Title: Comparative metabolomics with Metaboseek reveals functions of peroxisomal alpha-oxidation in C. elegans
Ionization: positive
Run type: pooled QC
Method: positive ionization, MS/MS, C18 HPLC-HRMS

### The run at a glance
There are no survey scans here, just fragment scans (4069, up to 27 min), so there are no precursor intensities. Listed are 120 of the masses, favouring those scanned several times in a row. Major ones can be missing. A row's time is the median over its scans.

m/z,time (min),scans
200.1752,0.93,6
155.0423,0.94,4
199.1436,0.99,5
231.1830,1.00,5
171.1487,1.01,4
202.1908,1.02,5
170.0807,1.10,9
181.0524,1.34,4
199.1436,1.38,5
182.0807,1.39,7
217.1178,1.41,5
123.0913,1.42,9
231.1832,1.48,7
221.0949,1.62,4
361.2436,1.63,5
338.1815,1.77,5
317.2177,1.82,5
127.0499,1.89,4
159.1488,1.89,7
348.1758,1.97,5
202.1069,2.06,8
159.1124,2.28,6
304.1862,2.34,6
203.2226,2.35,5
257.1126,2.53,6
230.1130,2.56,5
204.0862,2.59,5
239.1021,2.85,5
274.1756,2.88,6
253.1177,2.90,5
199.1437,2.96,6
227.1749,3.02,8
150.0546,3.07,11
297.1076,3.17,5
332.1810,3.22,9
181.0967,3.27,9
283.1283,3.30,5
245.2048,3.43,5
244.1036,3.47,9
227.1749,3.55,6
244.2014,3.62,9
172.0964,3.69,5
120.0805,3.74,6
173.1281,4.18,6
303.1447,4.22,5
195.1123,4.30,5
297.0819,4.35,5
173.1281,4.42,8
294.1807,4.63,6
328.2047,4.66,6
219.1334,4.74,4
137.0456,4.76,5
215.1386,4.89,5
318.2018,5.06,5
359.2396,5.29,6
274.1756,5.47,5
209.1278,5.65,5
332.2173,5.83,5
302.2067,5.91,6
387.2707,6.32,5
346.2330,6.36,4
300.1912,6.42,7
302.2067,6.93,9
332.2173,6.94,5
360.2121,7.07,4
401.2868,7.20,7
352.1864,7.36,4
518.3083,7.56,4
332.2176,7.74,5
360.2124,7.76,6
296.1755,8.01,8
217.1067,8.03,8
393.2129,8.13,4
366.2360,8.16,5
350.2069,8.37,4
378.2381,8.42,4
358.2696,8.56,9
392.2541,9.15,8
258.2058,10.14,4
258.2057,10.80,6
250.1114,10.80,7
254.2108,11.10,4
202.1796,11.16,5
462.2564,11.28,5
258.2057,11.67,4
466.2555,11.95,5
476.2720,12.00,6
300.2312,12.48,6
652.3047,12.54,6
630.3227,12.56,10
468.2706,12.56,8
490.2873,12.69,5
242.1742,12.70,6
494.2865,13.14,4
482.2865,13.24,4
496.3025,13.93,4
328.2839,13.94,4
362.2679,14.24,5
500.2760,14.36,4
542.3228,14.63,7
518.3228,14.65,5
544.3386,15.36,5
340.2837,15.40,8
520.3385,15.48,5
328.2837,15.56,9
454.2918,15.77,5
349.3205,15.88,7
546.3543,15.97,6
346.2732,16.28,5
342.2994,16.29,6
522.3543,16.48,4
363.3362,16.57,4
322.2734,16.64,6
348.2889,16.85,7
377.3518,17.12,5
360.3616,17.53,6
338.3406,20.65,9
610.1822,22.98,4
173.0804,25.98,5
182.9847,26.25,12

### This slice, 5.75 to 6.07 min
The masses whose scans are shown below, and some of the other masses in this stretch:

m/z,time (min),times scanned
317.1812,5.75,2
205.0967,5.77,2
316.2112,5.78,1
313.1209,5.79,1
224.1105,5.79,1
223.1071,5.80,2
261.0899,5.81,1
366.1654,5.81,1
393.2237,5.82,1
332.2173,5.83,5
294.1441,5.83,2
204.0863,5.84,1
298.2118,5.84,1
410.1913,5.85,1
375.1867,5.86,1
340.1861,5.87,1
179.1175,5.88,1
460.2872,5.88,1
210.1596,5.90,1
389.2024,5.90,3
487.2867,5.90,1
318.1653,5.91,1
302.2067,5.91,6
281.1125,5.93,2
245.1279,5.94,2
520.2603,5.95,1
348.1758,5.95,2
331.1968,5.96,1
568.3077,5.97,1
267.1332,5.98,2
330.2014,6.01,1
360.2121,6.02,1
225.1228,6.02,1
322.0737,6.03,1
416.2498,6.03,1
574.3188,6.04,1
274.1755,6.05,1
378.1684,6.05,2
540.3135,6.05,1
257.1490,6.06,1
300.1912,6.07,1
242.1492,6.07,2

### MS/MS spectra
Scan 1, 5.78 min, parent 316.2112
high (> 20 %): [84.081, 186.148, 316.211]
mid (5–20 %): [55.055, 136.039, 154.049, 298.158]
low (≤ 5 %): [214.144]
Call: Best ion formula, uncertain: C16H30NO5+. Estimated probability 0.58.
Annotated peaks: 316.211 C16H30NO5+ precursor | 214.144 C11H20NO3+ | 186.148 C10H20NO2+ | 154.049 C7H8NO3+ | 136.039 C7H6NO2+ | 84.081 C5H10N+ | 55.055 C4H7+

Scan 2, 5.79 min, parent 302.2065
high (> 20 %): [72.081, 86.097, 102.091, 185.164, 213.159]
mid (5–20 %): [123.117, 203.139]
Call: [M+H]+ of C14H27N3O4; a weak lead is Ile-Val-Ala, CCC(C)C(N)C(=O)NC(C(=O)NC(C)C(=O)O)C(C)C or something close to it. Estimated probability 0.51.
Annotated peaks: 213.159 C11H21N2O2+ (C3H7NO2 lost) | 203.139 C9H19N2O3+ (C5H9NO lost) | 185.164 C10H21N2O+ | 123.117 C9H15+ | 102.091 C5H12NO+ | 86.097 C5H12N+ | 72.081 C4H10N+
Ranked candidates for C14H27N3O4 [M+H]+: Ile-Val-Ala, CCC(C)C(N)C(=O)NC(C(=O)NC(C)C(=O)O)C(C)C (0.24) | Val-Ile-Ala, CCC(C)C(NC(=O)C(N)C(C)C)C(=O)NC(C)C(=O)O (0.04) | Leu-Val-Ala, CC(C)CC(N)C(=O)NC(C(=O)NC(C)C(=O)O)C(C)C (0.03) | none of these (0.69)

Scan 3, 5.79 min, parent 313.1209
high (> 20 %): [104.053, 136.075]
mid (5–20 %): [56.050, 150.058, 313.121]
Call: Likely Methionyl-tyrosine, CSCCC(N)C(=O)NC(Cc1ccc(O)cc1)C(=O)O or a close isomer (C14H20N2O4S, [M+H]+). Estimated probability 0.73. Class: Carboxylic acids and derivatives.
Annotated peaks: 313.121 C14H21N2O4S+ precursor | 150.058 C5H12NO2S+ | 136.075 C8H10NO+ | 104.053 C4H10NS+ | 56.050 C3H6N+

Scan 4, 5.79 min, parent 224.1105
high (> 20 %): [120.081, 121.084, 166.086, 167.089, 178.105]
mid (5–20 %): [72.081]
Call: Ion formula C11H15N2O3+; adduct and structure open. The selected precursor is its M+1 isotope peak.

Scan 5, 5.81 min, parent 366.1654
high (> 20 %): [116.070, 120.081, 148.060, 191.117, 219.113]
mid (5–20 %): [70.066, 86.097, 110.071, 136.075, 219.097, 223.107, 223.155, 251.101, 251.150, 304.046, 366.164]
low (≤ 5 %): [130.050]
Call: [M+H]+ of C17H23N3O6; a weak lead is Ala-Phe-Glu, CC(N)C(=O)NC(Cc1ccccc1)C(=O)NC(CCC(=O)O)C(=O)O or something close to it. Estimated probability 0.51.
Annotated peaks: 366.164 C17H24N3O6+ precursor | 251.101 C12H15N2O4+ | 223.107 C11H15N2O3+ | 219.113 C12H15N2O2+ | 219.097 C8H15N2O5+ | 191.117 C11H15N2O+ | 148.060 C5H10NO4+ | 136.075 C8H10NO+ | 130.050 C5H8NO3+ | 120.081 C8H10N+ | 116.070 C5H10NO2+ | 110.071 C5H8N3+ | 86.097 C5H12N+ | 70.066 C4H8N+
Ranked candidates for C17H23N3O6 [M+H]+: Ala-Phe-Glu, CC(N)C(=O)NC(Cc1ccccc1)C(=O)NC(CCC(=O)O)C(=O)O (0.09) | Phe-Ala-Glu, CC(NC(=O)C(N)Cc1ccccc1)C(=O)NC(CCC(=O)O)C(=O)O (0.08) | none of these (0.83)

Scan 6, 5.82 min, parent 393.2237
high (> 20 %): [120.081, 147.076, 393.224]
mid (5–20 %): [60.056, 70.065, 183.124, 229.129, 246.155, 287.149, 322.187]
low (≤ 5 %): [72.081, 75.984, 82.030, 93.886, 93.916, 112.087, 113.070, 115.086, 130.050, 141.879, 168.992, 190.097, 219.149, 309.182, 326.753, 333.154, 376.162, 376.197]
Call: C18H29N6O4+; most likely C18H28N6O4 as [M+H]+. No structure assigned. Estimated probability 0.99.
Annotated peaks: 393.224 C18H29N6O4+ precursor | 376.197 C18H26N5O4+ (NH3 lost) | 333.154 C16H21N4O4+ (C2H8N2 lost) | 322.187 C15H24N5O3+ (C3H5NO lost) | 309.182 C17H21N6+ | 287.149 C15H19N4O2+ | 246.155 C9H20N5O3+ | 229.129 C9H17N4O3+ | 219.149 C13H19N2O+ | 190.097 C10H12N3O+ | 183.124 C8H15N4O+ | 147.076 C5H11N2O3+ | 130.050 C5H8NO3+ | 120.081 C8H10N+ | 115.086 C5H11N2O+ | 113.070 C5H9N2O+ | 112.087 C5H10N3+ | 72.081 C4H10N+ | 70.065 C4H8N+
Ranked candidates for C18H28N6O4 [M+H]+: Phe-Ala-Arg, CC(NC(=O)C(N)Cc1ccccc1)C(=O)NC(CCCNC(=N)N)C(=O)O (0.16) | Phe-Arg-Ala, CC(NC(=O)C(CCCN=C(N)N)NC(=O)C(N)Cc1ccccc1)C(=O)O (0.05) | Ala-Arg-Phe, CC(N)C(=O)NC(CCCN=C(N)N)C(=O)NC(Cc1ccccc1)C(=O)O (0.04) | CC(NC(=O)C(Cc1ccccc1)NC(=O)C(N)CCCN=C(N)N)C(=O)O (0.04) | Arg-Ala-Phe, CC(NC(=O)C(N)CCCN=C(N)N)C(=O)NC(Cc1ccccc1)C(=O)O (0.03) | none of these (0.68)

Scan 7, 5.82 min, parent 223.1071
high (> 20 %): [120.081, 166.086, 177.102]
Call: [M+H]+ of Glycyl-L-phenylalanine (C11H14N2O3); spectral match. NCC(=O)NC(Cc1ccccc1)C(=O)O. (Organic acids and derivatives / Carboxylic acids and derivatives).
Annotated peaks: 177.102 C10H13N2O+ (CH2O2 lost) | 166.086 C9H12NO2+ (C2H3NO lost) | 120.081 C8H10N+ phenylalanine immonium

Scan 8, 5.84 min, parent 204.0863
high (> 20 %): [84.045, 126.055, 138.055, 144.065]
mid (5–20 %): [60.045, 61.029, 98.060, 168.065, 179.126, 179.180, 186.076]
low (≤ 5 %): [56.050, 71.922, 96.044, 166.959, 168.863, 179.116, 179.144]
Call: Level 2: N-acetylglucosamine | C8H15NO6 | [M+H-H2O]+ | CC(=O)NC1C(O)OC(CO)C(O)C1O. Belongs to Organooxygen compounds.
Annotated peaks: 186.076 C8H12NO4+ (H2O lost) | 168.065 C8H10NO3+ (2 H2O lost) | 144.065 C6H10NO3+ (C2H4O2 lost) | 138.055 C7H8NO2+ | 126.055 C6H8NO2+ (C2H6O3 lost) | 98.060 C5H8NO+ | 96.044 C5H6NO+ | 84.045 C4H6NO+ | 61.029 C2H5O2+ | 60.045 C2H6NO+

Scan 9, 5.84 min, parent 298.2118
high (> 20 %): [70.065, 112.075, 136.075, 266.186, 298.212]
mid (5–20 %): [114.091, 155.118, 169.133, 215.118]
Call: Neutral losses: CH4O to 266.186. Ranked ion formulas (unconfirmed): C15H28N3O3+, score 0.55. If C15H28N3O3+: fragment formulas: 266.186 C14H24N3O2+, 169.133 C9H17N2O+, 155.118 C8H15N2O+, 136.075 C8H10NO+, 114.091 C6H12NO+, 112.075 C6H10NO+, 70.065 C4H8N+. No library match.

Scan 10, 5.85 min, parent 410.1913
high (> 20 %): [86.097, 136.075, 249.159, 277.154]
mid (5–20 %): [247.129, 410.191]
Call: C19H28N3O7+; most likely C19H27N3O7 as [M+H]+. No structure assigned. Estimated probability 0.95. Class: Polypeptides.
Annotated peaks: 410.191 C19H28N3O7+ precursor | 277.154 C15H21N2O3+ | 249.159 C14H21N2O2+ | 247.129 C10H19N2O5+ | 136.075 C8H10NO+ | 86.097 C5H12N+
Ranked candidates for C19H27N3O7 [M+H]+: Leu-Tyr-Asp, CC(C)CC(N)C(=O)NC(Cc1ccc(O)cc1)C(=O)NC(CC(=O)O)C(=O)O (0.13) | Tyr-Leu-Asp, CC(C)CC(NC(=O)C(N)Cc1ccc(O)cc1)C(=O)NC(CC(=O)O)C(=O)O (0.04) | none of these (0.83)

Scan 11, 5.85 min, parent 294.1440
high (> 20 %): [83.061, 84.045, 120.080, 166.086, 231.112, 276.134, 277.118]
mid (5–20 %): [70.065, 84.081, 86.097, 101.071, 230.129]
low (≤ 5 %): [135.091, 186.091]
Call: [M+H]+ of C14H19N3O4; a weak lead is Gln-Phe, NC(=O)CCC(N)C(=O)NC(Cc1ccccc1)C(=O)O or something close to it. Estimated probability 0.69. Class: Carboxylic acids and derivatives.
Annotated peaks: 277.118 C14H17N2O4+ (NH3 lost) | 276.134 C14H18N3O3+ (H2O lost) | 231.112 C13H15N2O2+ (CH5NO2 lost) | 230.129 C13H16N3O+ (CH2O2 + H2O lost) | 186.091 C12H12NO+ | 166.086 C9H12NO2+ | 135.091 C8H11N2+ | 120.080 C8H10N+ | 101.071 C4H9N2O+ | 86.097 C5H12N+ | 84.081 C5H10N+ | 84.045 C4H6NO+ | 83.061 C4H7N2+ | 70.065 C4H8N+

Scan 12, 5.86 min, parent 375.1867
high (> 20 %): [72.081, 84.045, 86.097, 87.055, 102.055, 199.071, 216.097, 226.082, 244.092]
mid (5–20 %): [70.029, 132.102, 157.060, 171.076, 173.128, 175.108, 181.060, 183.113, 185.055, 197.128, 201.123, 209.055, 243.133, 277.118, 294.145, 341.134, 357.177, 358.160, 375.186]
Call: [M+H]+ of C15H26N4O7; a weak lead is Asn-Glu-Ile, CCC(C)C(NC(=O)C(CCC(=O)O)NC(=O)C(N)CC(N)=O)C(=O)O or something close to it. Estimated probability 0.52.
Annotated peaks: 375.186 C15H27N4O7+ precursor | 358.160 C15H24N3O7+ (NH3 lost) | 357.177 C15H25N4O6+ (H2O lost) | 294.145 C14H20N3O4+ | 277.118 C14H17N2O4+ | 244.092 C9H14N3O5+ | 243.133 C11H19N2O4+ | 226.082 C9H12N3O4+ | 216.097 C8H14N3O4+ | 201.123 C9H17N2O3+ | 199.071 C8H11N2O4+ | 197.128 C10H17N2O2+ | 185.055 C7H9N2O4+ | 183.113 C9H15N2O2+ | 181.060 C8H9N2O3+ | 175.108 C7H15N2O3+ | 173.128 C8H17N2O2+ | 171.076 C7H11N2O3+ | 157.060 C6H9N2O3+ | 132.102 C6H14NO2+ | 102.055 C4H8NO2+ | 87.055 C3H7N2O+ | 86.097 C5H12N+ | 84.045 C4H6NO+ | 72.081 C4H10N+ | 70.029 C3H4NO+
Ranked candidates for C15H26N4O7 [M+H]+: Asn-Glu-Ile, CCC(C)C(NC(=O)C(CCC(=O)O)NC(=O)C(N)CC(N)=O)C(=O)O (0.34) | Asn-Glu-Leu, CC(C)CC(NC(=O)C(CCC(=O)O)NC(=O)C(N)CC(N)=O)C(=O)O (0.03) | none of these (0.63)

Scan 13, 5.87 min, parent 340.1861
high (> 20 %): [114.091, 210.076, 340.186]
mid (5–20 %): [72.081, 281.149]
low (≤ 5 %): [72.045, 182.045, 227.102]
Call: Best ion formula, uncertain: C16H26N3O5+. Estimated probability 0.68.
Annotated peaks: 340.186 C16H26N3O5+ precursor | 281.149 C14H21N2O4+ (C2H5NO lost) | 227.102 C10H15N2O4+ | 210.076 C10H12NO4+ | 182.045 C8H8NO4+ | 114.091 C6H12NO+ | 72.081 C4H10N+ | 72.045 C3H6NO+

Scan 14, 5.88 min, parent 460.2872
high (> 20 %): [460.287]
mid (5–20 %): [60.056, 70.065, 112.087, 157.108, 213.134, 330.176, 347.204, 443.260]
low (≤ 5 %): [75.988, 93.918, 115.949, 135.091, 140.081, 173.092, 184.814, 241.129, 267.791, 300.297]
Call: Neutral losses: NH3 to 443.260. Low-mass fragments fit 173.092 C7H13N2O3+, 157.108 C6H13N4O+, 140.081 C6H10N3O+, 112.087 C5H10N3+, 70.065 C4H8N+. Often a marker: 70.065 (proline immonium); isomers are possible. Ranked ion formulas (unconfirmed): C19H38N7O6+, score 0.22. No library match.

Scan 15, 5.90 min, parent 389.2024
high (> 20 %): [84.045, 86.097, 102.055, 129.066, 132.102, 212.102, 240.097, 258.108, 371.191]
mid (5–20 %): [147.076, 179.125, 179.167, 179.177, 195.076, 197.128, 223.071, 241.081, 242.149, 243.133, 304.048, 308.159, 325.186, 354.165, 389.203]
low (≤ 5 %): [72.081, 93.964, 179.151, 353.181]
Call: C16H29N4O7+; most likely C16H28N4O7 as [M+H]+. No structure assigned. Estimated probability 0.99.
Annotated peaks: 389.203 C16H29N4O7+ precursor | 371.191 C16H27N4O6+ (H2O lost) | 354.165 C16H24N3O6+ (H2O + NH3 lost) | 353.181 C16H25N4O5+ (2 H2O lost) | 325.186 C15H25N4O4+ (CH2O2 + H2O lost) | 308.159 C15H22N3O4+ | 258.108 C10H16N3O5+ | 243.133 C11H19N2O4+ | 242.149 C11H20N3O3+ | 241.081 C10H13N2O5+ | 240.097 C10H14N3O4+ | 212.102 C9H14N3O3+ | 197.128 C10H17N2O2+ | 195.076 C9H11N2O3+ | 147.076 C5H11N2O3+ | 132.102 C6H14NO2+ | 129.066 C5H9N2O2+ | 102.055 C4H8NO2+ | 86.097 C5H12N+ | 84.045 C4H6NO+ | 72.081 C4H10N+

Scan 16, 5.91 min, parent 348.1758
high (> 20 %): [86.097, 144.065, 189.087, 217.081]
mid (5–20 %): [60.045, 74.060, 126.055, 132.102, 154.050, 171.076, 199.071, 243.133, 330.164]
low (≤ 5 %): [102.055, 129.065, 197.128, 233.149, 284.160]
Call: C14H26N3O7+; most likely C14H25N3O7 as [M+H]+. No structure assigned. Estimated probability 0.98.
Annotated peaks: 330.164 C14H24N3O6+ (H2O lost) | 284.160 C13H22N3O4+ (CH2O2 + H2O lost) | 243.133 C11H19N2O4+ | 233.149 C10H21N2O4+ | 217.081 C8H13N2O5+ | 199.071 C8H11N2O4+ | 197.128 C10H17N2O2+ | 189.087 C7H13N2O4+ | 171.076 C7H11N2O3+ | 154.050 C7H8NO3+ | 144.065 C6H10NO3+ | 132.102 C6H14NO2+ | 129.065 C5H9N2O2+ | 126.055 C6H8NO2+ | 102.055 C4H8NO2+ | 86.097 C5H12N+ | 74.060 C3H8NO+ | 60.045 C2H6NO+
Ranked candidates for C14H25N3O7 [M+H]+: Asp-Thr-Leu, CC(C)CC(NC(=O)C(NC(=O)C(N)CC(=O)O)C(C)O)C(=O)O (0.10) | Asp-Thr-Ile, CCC(C)C(NC(=O)C(NC(=O)C(N)CC(=O)O)C(C)O)C(=O)O (0.08) | none of these (0.82)

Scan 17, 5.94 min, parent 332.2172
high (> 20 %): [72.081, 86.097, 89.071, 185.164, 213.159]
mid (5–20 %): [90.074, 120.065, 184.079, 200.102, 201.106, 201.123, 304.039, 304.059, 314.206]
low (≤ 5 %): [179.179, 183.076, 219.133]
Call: C15H30N3O5+; most likely C15H29N3O5 as [M+H]+. No structure assigned. Estimated probability 0.94.
Annotated peaks: 314.206 C15H28N3O4+ (H2O lost) | 219.133 C9H19N2O4+ | 213.159 C11H21N2O2+ | 201.123 C9H17N2O3+ | 200.102 C8H14N3O3+ | 185.164 C10H21N2O+ | 179.179 C13H23+ | 120.065 C4H10NO3+ | 89.071 C3H9N2O+ | 86.097 C5H12N+ | 72.081 C4H10N+
Ranked candidates for C15H29N3O5 [M+H]+: Leu-Val-Thr, CC(C)CC(N)C(=O)NC(C(=O)NC(C(=O)O)C(C)O)C(C)C (0.08) | Ile-Val-Thr, CCC(C)C(N)C(=O)NC(C(=O)NC(C(=O)O)C(C)O)C(C)C (0.03) | none of these (0.89)

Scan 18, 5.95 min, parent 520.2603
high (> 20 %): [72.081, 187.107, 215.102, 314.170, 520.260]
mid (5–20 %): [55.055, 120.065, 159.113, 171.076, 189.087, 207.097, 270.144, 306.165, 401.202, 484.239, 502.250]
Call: Best ion formula, uncertain: C21H38N5O10+. Estimated probability 0.56.
Annotated peaks: 520.260 C21H38N5O10+ precursor | 502.250 C21H36N5O9+ (H2O lost) | 484.239 C21H34N5O8+ (2 H2O lost) | 401.202 C17H29N4O7+ | 314.170 C14H24N3O5+ | 306.165 C12H24N3O6+ | 270.144 C12H20N3O4+ | 215.102 C9H15N2O4+ | 207.097 C7H15N2O5+ | 189.087 C7H13N2O4+ | 187.107 C8H15N2O3+ | 171.076 C7H11N2O3+ | 159.113 C7H15N2O2+ | 120.065 C4H10NO3+ | 72.081 C4H10N+ | 55.055 C4H7+

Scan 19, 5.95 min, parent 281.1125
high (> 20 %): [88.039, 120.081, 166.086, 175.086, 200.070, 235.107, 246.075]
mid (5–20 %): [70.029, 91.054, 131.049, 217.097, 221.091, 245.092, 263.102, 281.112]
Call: C13H16N2O5, seen as [M+H]+. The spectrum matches Asp-Phe, NC(CC(=O)O)C(O)=NC(Cc1ccccc1)C(=O)O (MSI level 2). Belongs to Organic acids and derivatives / Carboxylic acids and derivatives.
Annotated peaks: 281.112 C13H17N2O5+ precursor | 263.102 C13H15N2O4+ (H2O lost) | 246.075 C13H12NO4+ (H2O + NH3 lost) | 245.092 C13H13N2O3+ (2 H2O lost) | 235.107 C12H15N2O3+ (CH2O2 lost) | 221.091 C11H13N2O3+ (C2H4O2 lost) | 217.097 C12H13N2O2+ (CH2O2 + H2O lost) | 200.070 C12H10NO2+ | 175.086 C10H11N2O+ | 166.086 C9H12NO2+ | 131.049 C9H7O+ | 120.081 C8H10N+ phenylalanine immonium | 91.054 C7H7+ benzyl/tropylium | 88.039 C3H6NO2+ | 70.029 C3H4NO+

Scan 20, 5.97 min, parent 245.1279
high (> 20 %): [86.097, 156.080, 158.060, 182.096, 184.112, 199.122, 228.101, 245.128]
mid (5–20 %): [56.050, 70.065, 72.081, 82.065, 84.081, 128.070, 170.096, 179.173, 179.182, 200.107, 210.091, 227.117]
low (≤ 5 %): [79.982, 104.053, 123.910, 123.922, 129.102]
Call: Ion formula C14H17N2O2+; adduct and structure open. Estimated probability 1.00.
Annotated peaks: 245.128 C14H17N2O2+ precursor | 228.101 C14H14NO2+ (NH3 lost) | 227.117 C14H15N2O+ (H2O lost) | 210.091 C14H12NO+ (H2O + NH3 lost) | 200.107 C13H14NO+ (CH3NO lost) | 199.122 C13H15N2+ (CH2O2 lost) | 184.112 C13H14N+ (CH3NO2 lost) | 182.096 C13H12N+ (CH5NO2 lost) | 170.096 C12H12N+ (C2H5NO2 lost) | 158.060 C10H8NO+ (C4H9NO lost) | 156.080 C11H10N+ (C3H7NO2 lost) | 129.102 C6H13N2O+ | 128.070 C6H10NO2+ | 86.097 C5H12N+ | 84.081 C5H10N+ | 82.065 C5H8N+ | 72.081 C4H10N+ | 70.065 C4H8N+ | 56.050 C3H6N+

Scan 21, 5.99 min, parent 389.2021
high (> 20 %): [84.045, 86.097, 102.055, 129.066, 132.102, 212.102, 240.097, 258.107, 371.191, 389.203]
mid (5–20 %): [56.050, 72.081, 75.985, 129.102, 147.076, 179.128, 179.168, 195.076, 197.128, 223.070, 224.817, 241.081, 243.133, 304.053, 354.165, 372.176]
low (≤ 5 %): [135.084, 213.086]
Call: C16H29N4O7+; most likely C16H28N4O7 as [M+H]+. No structure assigned. Estimated probability 0.98.
Annotated peaks: 389.203 C16H29N4O7+ precursor | 372.176 C16H26N3O7+ (NH3 lost) | 371.191 C16H27N4O6+ (H2O lost) | 354.165 C16H24N3O6+ (H2O + NH3 lost) | 258.107 C10H16N3O5+ | 243.133 C11H19N2O4+ | 241.081 C10H13N2O5+ | 240.097 C10H14N3O4+ | 213.086 C9H13N2O4+ | 212.102 C9H14N3O3+ | 197.128 C10H17N2O2+ | 195.076 C9H11N2O3+ | 147.076 C5H11N2O3+ | 132.102 C6H14NO2+ | 129.102 C6H13N2O+ | 129.066 C5H9N2O2+ | 102.055 C4H8NO2+ | 86.097 C5H12N+ | 84.045 C4H6NO+ | 72.081 C4H10N+ | 56.050 C3H6N+

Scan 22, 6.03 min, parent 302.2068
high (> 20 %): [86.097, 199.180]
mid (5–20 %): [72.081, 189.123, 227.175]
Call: C14H28N3O4+; most likely C14H27N3O4 as [M+H]+. No structure assigned. Estimated probability 0.96.
Annotated peaks: 227.175 C12H23N2O2+ (C2H5NO2 lost) | 199.180 C11H23N2O+ | 189.123 C8H17N2O3+ | 86.097 C5H12N+ | 72.081 C4H10N+

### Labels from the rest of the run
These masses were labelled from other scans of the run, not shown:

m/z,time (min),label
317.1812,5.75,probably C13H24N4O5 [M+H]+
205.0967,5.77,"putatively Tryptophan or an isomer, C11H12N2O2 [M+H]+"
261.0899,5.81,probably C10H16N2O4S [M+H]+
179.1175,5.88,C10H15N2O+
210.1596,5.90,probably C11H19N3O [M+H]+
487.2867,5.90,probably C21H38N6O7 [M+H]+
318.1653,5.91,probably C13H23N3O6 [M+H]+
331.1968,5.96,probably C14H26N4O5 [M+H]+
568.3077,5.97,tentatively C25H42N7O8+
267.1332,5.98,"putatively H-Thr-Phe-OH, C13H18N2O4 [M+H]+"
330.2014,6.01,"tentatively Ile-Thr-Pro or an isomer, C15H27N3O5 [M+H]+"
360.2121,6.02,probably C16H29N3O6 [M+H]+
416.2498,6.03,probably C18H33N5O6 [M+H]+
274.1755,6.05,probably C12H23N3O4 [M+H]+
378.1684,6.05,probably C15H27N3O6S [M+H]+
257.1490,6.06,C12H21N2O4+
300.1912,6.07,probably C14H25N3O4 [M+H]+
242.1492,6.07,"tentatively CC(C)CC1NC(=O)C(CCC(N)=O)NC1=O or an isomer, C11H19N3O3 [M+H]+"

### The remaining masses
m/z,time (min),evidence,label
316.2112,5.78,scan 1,tentatively C16H30NO5+
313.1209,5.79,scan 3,"likely Methionyl-tyrosine or an isomer, C14H20N2O4S [M+H]+"
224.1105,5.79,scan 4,perhaps an isotope peak of C11H15N2O3+
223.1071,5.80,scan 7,"putatively Glycyl-L-phenylalanine, C11H14N2O3 [M+H]+"
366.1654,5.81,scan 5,"tentatively Ala-Phe-Glu or an isomer, C17H23N3O6 [M+H]+"
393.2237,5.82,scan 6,probably C18H28N6O4 [M+H]+
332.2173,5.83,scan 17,probably C15H29N3O5 [M+H]+
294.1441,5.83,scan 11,"tentatively Gln-Phe or an isomer, C14H19N3O4 [M+H]+"
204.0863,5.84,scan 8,"putatively N-acetylglucosamine, C8H15NO6 [M+H-H2O]+"
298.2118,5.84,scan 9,unknown
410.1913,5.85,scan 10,probably C19H27N3O7 [M+H]+
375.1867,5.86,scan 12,"tentatively Asn-Glu-Ile or an isomer, C15H26N4O7 [M+H]+"
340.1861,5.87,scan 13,tentatively C16H26N3O5+
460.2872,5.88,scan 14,unknown
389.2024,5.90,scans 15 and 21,probably C16H28N4O7 [M+H]+
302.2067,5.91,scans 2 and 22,"tentatively Ile-Val-Ala or an isomer, C14H27N3O4 [M+H]+"
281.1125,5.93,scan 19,"putatively Asp-Phe, C13H16N2O5 [M+H]+"
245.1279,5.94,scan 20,C14H17N2O2+
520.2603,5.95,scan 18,tentatively C21H38N5O10+
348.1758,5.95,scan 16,probably C14H25N3O7 [M+H]+
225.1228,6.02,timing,probably [M+H-NH3]+ of the molecule that gives 242.1492 (tentatively CC(C)CC1NC(=O)C(CCC(N)=O)NC1=O or an isomer)
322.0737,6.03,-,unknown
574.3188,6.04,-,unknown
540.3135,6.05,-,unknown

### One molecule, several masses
- At 6.07 min, 2 masses probably come from one molecule, tentatively CC(C)CC1NC(=O)C(CCC(N)=O)NC1=O or an isomer (C11H19N3O3): 242.1492 [M+H]+ and 225.1228 [M+H-NH3]+.